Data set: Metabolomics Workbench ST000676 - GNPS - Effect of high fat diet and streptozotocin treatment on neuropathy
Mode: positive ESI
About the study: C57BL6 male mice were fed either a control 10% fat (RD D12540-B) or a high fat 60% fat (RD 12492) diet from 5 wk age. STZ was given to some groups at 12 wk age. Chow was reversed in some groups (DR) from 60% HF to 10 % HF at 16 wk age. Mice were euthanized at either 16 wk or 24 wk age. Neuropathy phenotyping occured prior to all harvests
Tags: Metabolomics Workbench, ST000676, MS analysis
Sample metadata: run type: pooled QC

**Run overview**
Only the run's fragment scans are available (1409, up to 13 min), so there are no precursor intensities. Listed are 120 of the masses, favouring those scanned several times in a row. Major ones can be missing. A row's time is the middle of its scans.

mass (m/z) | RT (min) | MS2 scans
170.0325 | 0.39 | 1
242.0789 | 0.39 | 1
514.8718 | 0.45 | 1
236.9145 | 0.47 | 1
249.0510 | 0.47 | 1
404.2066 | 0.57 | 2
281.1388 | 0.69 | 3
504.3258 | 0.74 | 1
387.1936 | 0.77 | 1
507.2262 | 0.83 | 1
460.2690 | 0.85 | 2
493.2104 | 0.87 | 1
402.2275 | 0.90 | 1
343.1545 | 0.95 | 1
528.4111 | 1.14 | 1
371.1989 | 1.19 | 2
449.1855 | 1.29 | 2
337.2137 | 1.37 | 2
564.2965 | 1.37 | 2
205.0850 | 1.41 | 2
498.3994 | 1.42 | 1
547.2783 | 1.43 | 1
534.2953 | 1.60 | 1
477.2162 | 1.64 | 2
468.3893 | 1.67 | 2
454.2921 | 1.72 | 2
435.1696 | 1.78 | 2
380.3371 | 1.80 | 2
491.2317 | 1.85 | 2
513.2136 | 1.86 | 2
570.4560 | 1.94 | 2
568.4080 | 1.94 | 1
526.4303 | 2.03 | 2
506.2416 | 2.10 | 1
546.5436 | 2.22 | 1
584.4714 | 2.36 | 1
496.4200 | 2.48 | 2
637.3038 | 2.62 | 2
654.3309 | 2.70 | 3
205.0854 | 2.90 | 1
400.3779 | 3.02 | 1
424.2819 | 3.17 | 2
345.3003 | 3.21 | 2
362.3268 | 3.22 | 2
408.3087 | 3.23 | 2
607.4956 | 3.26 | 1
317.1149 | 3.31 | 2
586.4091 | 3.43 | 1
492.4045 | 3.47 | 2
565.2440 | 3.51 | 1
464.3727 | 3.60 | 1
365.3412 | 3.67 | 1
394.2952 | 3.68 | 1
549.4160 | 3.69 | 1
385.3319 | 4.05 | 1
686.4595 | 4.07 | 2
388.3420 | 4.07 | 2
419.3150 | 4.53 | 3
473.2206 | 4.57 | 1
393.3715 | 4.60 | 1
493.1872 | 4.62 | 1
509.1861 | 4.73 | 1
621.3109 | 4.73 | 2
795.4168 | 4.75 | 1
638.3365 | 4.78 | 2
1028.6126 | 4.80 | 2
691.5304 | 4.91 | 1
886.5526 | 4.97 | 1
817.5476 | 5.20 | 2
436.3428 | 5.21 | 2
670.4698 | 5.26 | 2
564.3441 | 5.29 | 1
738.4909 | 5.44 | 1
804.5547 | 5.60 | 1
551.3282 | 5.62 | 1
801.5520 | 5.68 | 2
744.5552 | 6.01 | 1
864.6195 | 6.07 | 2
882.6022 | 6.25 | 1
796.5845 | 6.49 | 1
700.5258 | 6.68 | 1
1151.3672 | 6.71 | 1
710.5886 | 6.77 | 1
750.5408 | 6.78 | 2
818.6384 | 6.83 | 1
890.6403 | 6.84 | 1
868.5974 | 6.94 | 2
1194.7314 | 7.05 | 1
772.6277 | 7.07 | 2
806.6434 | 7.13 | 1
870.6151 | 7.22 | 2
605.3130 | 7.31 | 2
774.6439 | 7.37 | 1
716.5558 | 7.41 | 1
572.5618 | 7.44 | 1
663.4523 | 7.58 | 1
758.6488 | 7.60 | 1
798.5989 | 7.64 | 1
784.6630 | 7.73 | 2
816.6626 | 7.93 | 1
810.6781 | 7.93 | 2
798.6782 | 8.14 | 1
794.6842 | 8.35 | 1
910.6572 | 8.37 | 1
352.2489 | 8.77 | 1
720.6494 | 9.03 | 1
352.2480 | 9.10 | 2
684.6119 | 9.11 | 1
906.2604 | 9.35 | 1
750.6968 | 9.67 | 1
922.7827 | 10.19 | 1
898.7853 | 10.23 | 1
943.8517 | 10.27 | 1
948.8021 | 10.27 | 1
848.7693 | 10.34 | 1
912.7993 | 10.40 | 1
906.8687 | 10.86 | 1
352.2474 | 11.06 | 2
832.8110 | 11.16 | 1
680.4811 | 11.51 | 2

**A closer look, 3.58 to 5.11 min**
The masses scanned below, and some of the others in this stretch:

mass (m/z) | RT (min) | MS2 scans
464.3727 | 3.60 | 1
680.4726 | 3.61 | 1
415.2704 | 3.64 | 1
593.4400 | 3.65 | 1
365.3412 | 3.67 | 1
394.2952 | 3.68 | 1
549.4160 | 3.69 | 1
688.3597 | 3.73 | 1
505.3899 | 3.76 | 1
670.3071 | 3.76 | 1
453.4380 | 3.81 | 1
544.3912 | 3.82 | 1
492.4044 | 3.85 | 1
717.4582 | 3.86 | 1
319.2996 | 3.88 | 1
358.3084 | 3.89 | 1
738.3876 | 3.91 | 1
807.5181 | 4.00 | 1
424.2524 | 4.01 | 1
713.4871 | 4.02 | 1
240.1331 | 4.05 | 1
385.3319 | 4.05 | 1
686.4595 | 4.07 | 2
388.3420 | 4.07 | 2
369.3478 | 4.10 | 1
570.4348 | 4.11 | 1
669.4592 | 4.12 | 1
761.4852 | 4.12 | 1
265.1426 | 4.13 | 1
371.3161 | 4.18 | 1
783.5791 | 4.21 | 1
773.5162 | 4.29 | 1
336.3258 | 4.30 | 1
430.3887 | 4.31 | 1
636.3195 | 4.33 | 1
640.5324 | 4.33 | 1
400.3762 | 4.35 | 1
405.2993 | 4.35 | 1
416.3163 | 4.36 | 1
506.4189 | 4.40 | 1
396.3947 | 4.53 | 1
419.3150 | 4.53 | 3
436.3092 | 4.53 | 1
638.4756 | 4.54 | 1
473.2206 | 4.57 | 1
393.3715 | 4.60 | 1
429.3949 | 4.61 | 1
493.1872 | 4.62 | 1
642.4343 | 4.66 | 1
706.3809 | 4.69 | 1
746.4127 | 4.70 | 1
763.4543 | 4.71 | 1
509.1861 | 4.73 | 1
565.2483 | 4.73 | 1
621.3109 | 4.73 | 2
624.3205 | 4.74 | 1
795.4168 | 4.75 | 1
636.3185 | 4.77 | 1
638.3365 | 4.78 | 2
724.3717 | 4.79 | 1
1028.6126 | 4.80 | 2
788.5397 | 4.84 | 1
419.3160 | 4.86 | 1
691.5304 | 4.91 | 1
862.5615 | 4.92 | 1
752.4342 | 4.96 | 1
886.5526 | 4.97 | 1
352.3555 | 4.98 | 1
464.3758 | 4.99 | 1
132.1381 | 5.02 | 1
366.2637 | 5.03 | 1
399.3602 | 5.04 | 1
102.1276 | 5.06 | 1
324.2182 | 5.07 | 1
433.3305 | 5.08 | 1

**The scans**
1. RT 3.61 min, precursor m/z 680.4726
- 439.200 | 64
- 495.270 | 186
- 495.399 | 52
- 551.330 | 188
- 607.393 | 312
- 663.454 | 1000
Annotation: Fragment formulas: 663.454 C42H64O4P+, 607.393 C38H56O4P+, 551.330 C34H48O4P+, 439.200 C26H32O4P+. [M+NH4]+ of C42H63O4P; probably Tris(2,4-di-tert-butylphenyl)phosphate, CC(C)(C)c1ccc(OP(=O)(Oc2ccc(C(C)(C)C)cc2C(C)(C)C)Oc2ccc(C(C)(C)C)cc2C(C)(C)C)c(C(C)(C)C)c1 or a near isomer. Estimated probability 0.78. Likely class: Organic phosphoric acids and derivatives.
Candidates for C42H63O4P [M+NH4]+, with the chance of each:
  Tris(2,4-di-tert-butylphenyl)phosphate, CC(C)(C)c1ccc(OP(=O)(Oc2ccc(C(C)(C)C)cc2C(C)(C)C)Oc2ccc(C(C)(C)C)cc2C(C)(C)C)c(C(C)(C)C)c1 36%
  tris(3,5-ditert-butylphenyl) phosphate, CC(C)(C)c1cc(OP(=O)(Oc2cc(C(C)(C)C)cc(C(C)(C)C)c2)Oc2cc(C(C)(C)C)cc(C(C)(C)C)c2)cc(C(C)(C)C)c1 4%
  other 60%

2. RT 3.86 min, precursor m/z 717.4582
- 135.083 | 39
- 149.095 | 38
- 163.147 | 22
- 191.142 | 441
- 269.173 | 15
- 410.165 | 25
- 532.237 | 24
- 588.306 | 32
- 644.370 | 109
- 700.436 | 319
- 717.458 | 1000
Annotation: Fragments: 700.436 C42H58N3O6+, 644.370 C38H50N3O6+, 588.306 C34H42N3O6+, 191.142 C13H19O+, 163.147 C12H19+. Tentatively Antioxidant TH-1790, Cc1cc(C(C)(C)C)c(O)c(C)c1Cn1c(=O)n(Cc2c(C)cc(C(C)(C)C)c(O)c2C)c(=O)n(Cc2c(C)cc(C(C)(C)C)c(O)c2C)c1=O (C42H57N3O6, [M+NH4]+). Estimated probability 0.65. Likely class: Benzene and substituted derivatives.
Candidates for C42H57N3O6 [M+NH4]+, with the chance of each:
  Antioxidant TH-1790, Cc1cc(C(C)(C)C)c(O)c(C)c1Cn1c(=O)n(Cc2c(C)cc(C(C)(C)C)c(O)c2C)c(=O)n(Cc2c(C)cc(C(C)(C)C)c(O)c2C)c1=O 65%
  other 35%

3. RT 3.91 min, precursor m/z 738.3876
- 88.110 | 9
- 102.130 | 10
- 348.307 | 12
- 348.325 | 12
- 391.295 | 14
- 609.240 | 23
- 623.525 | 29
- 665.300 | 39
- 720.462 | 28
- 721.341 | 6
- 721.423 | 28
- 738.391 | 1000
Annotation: Elutes with scan 2, and the two masses fit one molecule, C42H57N3O6, as [M+NH4]+ there and [M+K]+ here. That would make the ion C42H57KN3O6+.

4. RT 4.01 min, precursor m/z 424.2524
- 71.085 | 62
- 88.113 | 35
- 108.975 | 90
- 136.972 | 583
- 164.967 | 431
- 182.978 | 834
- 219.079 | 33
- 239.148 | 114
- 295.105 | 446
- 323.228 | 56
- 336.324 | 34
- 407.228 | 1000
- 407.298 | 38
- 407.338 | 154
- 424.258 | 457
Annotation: Assigned ions: 407.228 C20H39O4S2+, 182.978 C4H7O4S2+, 164.967 C4H5O3S2+, 136.972 C3H5O2S2+. Likely formula C20H38O4S2 ([M+NH4]+, ion C20H42NO4S2+). Estimated probability 0.95.
Candidates for C20H38O4S2 [M+NH4]+, with the chance of each:
  CCCCC(CC)COC(=O)CSSCC(=O)OCC(CC)CCCC 29%
  CC(C)CCCCCOC(=O)CSSCC(=O)OCCCCCC(C)C 14%
  octyl 2-[(2-octoxy-2-oxoethyl)disulfanyl]acetate, CCCCCCCCOC(=O)CSSCC(=O)OCCCCCCCC 7%
  CCCCC(C)CCOC(=O)CSSCC(=O)OCCC(C)CCCC 4%
  CC(C)CCC(C)COC(=O)CSSCC(=O)OCC(C)CCC(C)C 3%
  other 43%

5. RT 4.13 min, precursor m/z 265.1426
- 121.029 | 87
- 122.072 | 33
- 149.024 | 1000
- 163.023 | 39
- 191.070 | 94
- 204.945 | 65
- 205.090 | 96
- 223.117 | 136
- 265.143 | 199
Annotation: Peaks explained: 191.070 C11H11O3+, 149.024 C8H5O3+, 121.029 C7H5O2+. Tentatively CCCCOC(=O)c1ccccc1C(=O)OCCC or a related isomer (C15H20O4, [M+H]+). Estimated probability 0.51. Likely class: Benzene and substituted derivatives.
Candidates for C15H20O4 [M+H]+, with the chance of each:
  CCCCOC(=O)c1ccccc1C(=O)OCCC 26%
  other 74%

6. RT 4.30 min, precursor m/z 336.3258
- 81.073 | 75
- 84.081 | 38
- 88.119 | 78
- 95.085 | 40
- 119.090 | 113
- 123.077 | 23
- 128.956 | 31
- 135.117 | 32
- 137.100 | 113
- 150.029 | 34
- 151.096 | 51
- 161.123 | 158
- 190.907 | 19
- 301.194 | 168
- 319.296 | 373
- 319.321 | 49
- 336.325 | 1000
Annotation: Best ion formula, uncertain: C22H42NO+. This scan alone may not settle the call.

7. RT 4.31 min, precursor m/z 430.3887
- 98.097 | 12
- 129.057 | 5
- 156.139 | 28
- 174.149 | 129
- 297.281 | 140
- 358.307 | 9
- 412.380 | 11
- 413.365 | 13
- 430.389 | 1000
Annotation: Fragments: 413.365 C25H49O4+, 412.380 C25H50NO3+, 174.149 C9H20NO2+, 156.139 C9H18NO+, 98.097 C6H12N+. Likely formula C25H51NO4 ([M+H]+, ion C25H52NO4+). Estimated probability 0.98. Likely class: Fatty Acyls.
Candidates for C25H51NO4 [M+H]+, with the chance of each:
  CCCCCCCCCCCCCCCC(=O)OC(C)CN(CC(C)O)CC(C)O (in silico) 17%
  other 83%

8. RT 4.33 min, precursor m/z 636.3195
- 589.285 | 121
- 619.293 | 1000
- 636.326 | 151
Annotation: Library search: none. No formula scored well. Losses from the precursor: NH3 to 619.293.

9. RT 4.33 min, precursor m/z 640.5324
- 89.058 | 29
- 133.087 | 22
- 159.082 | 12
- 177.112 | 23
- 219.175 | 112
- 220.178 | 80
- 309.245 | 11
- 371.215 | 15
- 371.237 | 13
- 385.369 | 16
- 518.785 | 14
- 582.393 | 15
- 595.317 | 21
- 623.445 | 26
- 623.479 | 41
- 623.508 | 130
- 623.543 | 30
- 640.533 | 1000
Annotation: Best ion formula, uncertain: C34H74NO9+. This scan alone may not settle the call.

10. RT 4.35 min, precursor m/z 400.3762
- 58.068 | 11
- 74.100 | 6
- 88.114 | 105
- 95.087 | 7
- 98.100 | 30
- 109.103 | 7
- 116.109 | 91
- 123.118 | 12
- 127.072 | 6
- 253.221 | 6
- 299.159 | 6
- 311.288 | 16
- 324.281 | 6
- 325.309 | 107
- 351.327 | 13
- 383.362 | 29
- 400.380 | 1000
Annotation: Ion formula C24H50NO3+; adduct and structure open. This scan alone may not settle the call.

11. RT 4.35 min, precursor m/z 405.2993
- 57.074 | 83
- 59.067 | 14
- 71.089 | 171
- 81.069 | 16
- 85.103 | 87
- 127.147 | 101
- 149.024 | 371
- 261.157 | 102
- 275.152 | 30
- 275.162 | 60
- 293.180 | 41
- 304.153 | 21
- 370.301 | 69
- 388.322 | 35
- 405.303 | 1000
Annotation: Best ion formula, uncertain: C25H41O4+. This scan alone may not settle the call.

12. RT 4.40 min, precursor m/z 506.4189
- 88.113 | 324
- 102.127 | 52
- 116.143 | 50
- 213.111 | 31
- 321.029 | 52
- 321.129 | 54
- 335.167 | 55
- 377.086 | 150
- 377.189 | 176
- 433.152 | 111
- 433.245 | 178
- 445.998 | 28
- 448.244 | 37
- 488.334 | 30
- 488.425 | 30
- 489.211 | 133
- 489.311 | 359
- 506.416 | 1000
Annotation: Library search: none. No formula scored well. Low-mass fragments fit 116.143 C7H18N+, 102.127 C6H16N+.

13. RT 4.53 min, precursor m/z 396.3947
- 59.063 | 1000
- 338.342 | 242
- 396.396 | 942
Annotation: Best ion formula, uncertain: C24H50N3O+. This ion alone may not settle the call.

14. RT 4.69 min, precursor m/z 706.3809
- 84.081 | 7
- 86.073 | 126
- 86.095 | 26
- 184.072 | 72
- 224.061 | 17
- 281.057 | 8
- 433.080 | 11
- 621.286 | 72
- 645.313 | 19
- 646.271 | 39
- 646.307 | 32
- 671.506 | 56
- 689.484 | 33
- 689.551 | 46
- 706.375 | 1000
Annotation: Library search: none. No formula scored well. Low-mass fragments fit 86.095 C5H12N+, 84.081 C5H10N+.

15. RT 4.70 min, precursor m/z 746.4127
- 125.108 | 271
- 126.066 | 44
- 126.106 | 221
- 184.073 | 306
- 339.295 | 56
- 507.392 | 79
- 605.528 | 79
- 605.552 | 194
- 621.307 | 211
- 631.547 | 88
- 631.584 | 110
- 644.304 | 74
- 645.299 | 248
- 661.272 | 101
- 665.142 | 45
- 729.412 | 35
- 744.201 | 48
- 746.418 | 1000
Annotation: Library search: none. No formula scored well. Low-mass fragments fit 126.066 C5H8N3O+, 125.108 C7H13N2+.

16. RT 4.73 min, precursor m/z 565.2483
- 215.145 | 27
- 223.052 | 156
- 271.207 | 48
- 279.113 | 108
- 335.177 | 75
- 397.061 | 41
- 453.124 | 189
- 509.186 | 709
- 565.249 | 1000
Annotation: Peaks explained: 509.186 C25H35O7P2+, 453.124 C21H27O7P2+, 223.052 C11H12O3P+. Best ion formula, uncertain: C29H43O7P2+. Estimated probability 0.58.

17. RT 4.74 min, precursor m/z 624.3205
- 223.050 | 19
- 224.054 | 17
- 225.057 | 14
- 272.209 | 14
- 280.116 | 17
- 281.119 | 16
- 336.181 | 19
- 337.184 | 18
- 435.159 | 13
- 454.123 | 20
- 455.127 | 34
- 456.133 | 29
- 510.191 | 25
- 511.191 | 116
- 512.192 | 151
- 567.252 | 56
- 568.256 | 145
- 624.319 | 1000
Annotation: Assigned product ions: 568.256 C30H31FN9O2+, 512.192 C26H23FN9O2+. Level 4: C34H38FN9O2 | [M+H]+.

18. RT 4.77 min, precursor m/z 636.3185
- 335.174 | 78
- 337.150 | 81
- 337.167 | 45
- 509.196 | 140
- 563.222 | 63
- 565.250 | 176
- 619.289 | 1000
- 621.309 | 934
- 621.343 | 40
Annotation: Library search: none. Formula candidates: C36H47ClN3O5+, score 0.09.

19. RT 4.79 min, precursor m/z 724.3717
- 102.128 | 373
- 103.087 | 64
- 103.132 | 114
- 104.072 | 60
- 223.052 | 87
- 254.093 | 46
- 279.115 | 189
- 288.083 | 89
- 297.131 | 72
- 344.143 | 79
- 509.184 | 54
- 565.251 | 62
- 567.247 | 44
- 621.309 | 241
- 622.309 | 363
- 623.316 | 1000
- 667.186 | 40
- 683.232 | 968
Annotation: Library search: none. No formula scored well. Low-mass fragments fit 104.072 C4H10NO2+, 103.087 C4H11N2O+, 102.128 C6H16N+.

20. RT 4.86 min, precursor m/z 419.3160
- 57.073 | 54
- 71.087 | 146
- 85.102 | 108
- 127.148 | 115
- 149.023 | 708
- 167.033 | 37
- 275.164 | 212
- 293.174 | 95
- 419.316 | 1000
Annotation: Fragments: 275.164 C17H23O3+, 149.023 C8H5O3+, 127.148 C9H19+, 85.102 C6H13+. [M+H]+ of C26H42O4; probably Diisononyl phthalate, CC(C)CCCCCCOC(=O)c1ccccc1C(=O)OCCCCCCC(C)C or a near isomer. Estimated probability 0.76. Likely class: Benzene and substituted derivatives.

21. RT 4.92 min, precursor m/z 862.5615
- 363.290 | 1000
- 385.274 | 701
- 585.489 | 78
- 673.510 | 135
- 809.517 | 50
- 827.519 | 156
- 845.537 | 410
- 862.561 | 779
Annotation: Assigned ions: 845.537 C48H78O10P+, 827.519 C48H76O9P+, 585.489 C38H65O4+, 385.274 C25H37O3+, 363.290 C23H39O3+. Best ion formula, uncertain: C48H81NO10P+.

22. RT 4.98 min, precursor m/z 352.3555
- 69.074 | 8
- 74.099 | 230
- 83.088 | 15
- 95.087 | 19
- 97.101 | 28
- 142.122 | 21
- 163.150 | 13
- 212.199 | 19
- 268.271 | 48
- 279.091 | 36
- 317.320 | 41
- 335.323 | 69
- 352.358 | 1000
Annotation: Best ion formula, uncertain: C23H46NO+. This scan alone may not settle the call.

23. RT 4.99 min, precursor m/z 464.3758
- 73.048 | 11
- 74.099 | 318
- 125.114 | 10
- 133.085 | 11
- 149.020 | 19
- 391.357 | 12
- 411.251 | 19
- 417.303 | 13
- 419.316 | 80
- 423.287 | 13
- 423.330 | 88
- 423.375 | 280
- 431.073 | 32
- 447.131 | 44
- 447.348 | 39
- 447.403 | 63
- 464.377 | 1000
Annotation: Best ion formula, uncertain: C28H50NO4+. This scan alone may not settle the call.

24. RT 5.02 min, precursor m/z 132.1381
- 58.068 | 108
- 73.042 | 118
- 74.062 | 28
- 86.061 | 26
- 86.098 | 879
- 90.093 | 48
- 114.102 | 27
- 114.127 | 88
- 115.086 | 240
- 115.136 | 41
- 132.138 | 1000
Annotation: Best ion formula, uncertain: C7H18NO+. This spectrum alone may not be enough to confirm it. Some main peaks are unassigned, so the spectrum may be mixed.

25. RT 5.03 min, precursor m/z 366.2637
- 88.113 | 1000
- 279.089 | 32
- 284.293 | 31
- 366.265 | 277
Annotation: Best ion formula, uncertain: C21H36NO4+. Estimated probability 0.85.

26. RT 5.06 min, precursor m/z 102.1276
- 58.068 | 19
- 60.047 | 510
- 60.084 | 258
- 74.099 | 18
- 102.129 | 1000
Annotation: Best ion formula, uncertain: C6H16N+.

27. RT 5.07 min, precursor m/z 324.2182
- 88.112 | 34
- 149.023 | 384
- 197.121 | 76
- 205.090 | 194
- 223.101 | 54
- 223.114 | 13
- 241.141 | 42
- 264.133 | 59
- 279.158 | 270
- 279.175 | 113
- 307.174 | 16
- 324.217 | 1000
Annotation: Best ion formula, uncertain: C18H30NO4+. This scan alone may not settle the call. Estimated probability 0.87.

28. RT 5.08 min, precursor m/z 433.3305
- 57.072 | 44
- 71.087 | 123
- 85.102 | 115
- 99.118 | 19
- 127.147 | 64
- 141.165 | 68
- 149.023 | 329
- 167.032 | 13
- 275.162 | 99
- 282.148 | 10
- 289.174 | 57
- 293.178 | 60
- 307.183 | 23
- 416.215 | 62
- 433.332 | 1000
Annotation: Likely formula C27H44O4 ([M+H]+, ion C27H45O4+). Estimated probability 0.92. Likely class: Benzene and substituted derivatives. This scan alone may not settle the call.

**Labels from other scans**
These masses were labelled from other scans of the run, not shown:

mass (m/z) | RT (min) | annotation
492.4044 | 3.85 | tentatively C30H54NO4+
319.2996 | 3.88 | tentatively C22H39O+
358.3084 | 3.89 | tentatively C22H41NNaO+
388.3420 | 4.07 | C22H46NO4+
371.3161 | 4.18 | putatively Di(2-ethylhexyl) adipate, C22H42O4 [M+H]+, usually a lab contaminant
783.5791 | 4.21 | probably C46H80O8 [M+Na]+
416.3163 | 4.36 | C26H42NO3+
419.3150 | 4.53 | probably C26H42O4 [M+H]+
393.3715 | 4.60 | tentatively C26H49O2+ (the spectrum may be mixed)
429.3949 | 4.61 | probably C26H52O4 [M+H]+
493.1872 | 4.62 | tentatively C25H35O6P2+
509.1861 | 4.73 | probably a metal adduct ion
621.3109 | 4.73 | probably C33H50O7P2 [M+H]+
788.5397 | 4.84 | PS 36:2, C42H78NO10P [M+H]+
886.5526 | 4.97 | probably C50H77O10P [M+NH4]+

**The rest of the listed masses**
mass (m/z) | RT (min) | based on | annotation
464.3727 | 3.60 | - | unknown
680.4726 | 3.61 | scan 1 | likely Tris(2,4-di-tert-butylphenyl)phosphate or an isomer, C42H63O4P [M+NH4]+, usually a lab contaminant
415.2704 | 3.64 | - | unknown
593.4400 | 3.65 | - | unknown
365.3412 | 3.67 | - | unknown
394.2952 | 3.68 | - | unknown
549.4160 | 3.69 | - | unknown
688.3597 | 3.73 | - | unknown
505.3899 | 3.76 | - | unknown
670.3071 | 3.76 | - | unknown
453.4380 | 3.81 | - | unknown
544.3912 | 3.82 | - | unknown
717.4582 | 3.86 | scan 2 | tentatively Antioxidant TH-1790, C42H57N3O6 [M+NH4]+, usually a lab contaminant
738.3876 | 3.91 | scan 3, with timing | probably [M+K]+ of the molecule that gives 717.4582 (tentatively Antioxidant TH-1790), usually a lab contaminant
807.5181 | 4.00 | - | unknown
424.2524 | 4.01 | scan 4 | probably C20H38O4S2 [M+NH4]+
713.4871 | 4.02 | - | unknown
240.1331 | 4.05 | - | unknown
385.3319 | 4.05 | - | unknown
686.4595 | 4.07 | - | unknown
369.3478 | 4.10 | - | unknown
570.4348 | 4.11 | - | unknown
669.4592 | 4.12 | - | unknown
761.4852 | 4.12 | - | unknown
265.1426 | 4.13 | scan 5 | tentatively CCCCOC(=O)c1ccccc1C(=O)OCCC or an isomer, C15H20O4 [M+H]+, usually a lab contaminant
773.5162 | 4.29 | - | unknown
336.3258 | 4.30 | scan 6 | tentatively C22H42NO+
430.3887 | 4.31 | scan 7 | probably C25H51NO4 [M+H]+
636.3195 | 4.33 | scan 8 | unknown
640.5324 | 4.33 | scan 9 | tentatively C34H74NO9+
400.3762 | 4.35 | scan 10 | probably C24H50NO3+
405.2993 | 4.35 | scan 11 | tentatively C25H41O4+
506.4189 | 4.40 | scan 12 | unknown
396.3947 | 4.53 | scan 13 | tentatively C24H50N3O+
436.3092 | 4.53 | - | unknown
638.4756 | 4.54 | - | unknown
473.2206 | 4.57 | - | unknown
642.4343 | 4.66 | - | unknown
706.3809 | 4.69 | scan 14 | unknown
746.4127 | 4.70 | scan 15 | unknown
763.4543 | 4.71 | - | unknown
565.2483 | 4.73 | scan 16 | tentatively C29H43O7P2+
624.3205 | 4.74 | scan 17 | probably C34H38FN9O2 [M+H]+
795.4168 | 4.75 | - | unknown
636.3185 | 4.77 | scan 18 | unknown
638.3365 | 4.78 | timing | probably [M+NH4]+ of the molecule that gives 621.3109 (C33H50O7P2)
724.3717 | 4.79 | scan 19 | unknown
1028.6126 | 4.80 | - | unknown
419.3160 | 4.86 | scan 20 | likely Diisononyl phthalate or an isomer, C26H42O4 [M+H]+, usually a lab contaminant
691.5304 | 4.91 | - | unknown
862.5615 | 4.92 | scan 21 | tentatively C48H81NO10P+
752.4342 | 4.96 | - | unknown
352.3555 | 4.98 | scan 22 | tentatively C23H46NO+
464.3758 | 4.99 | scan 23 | tentatively C28H50NO4+
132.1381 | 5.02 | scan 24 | tentatively C7H18NO+ (the spectrum may be mixed)
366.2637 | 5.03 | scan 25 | tentatively C21H36NO4+
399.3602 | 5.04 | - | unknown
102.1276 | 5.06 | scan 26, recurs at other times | tentatively C6H16N+ (perhaps background, or a peak's tail)
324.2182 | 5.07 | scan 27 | tentatively C18H30NO4+
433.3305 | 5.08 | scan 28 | probably C27H44O4 [M+H]+

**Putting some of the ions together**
- At 3.86 min, 2 masses probably come from one molecule, tentatively Antioxidant TH-1790 (C42H57N3O6), usually a lab contaminant: 717.4582 [M+NH4]+ and 738.3876 [M+K]+.
- At 4.73 min, 2 masses probably come from one molecule, C33H50O7P2: 621.3109 [M+H]+ and 638.3365 [M+NH4]+.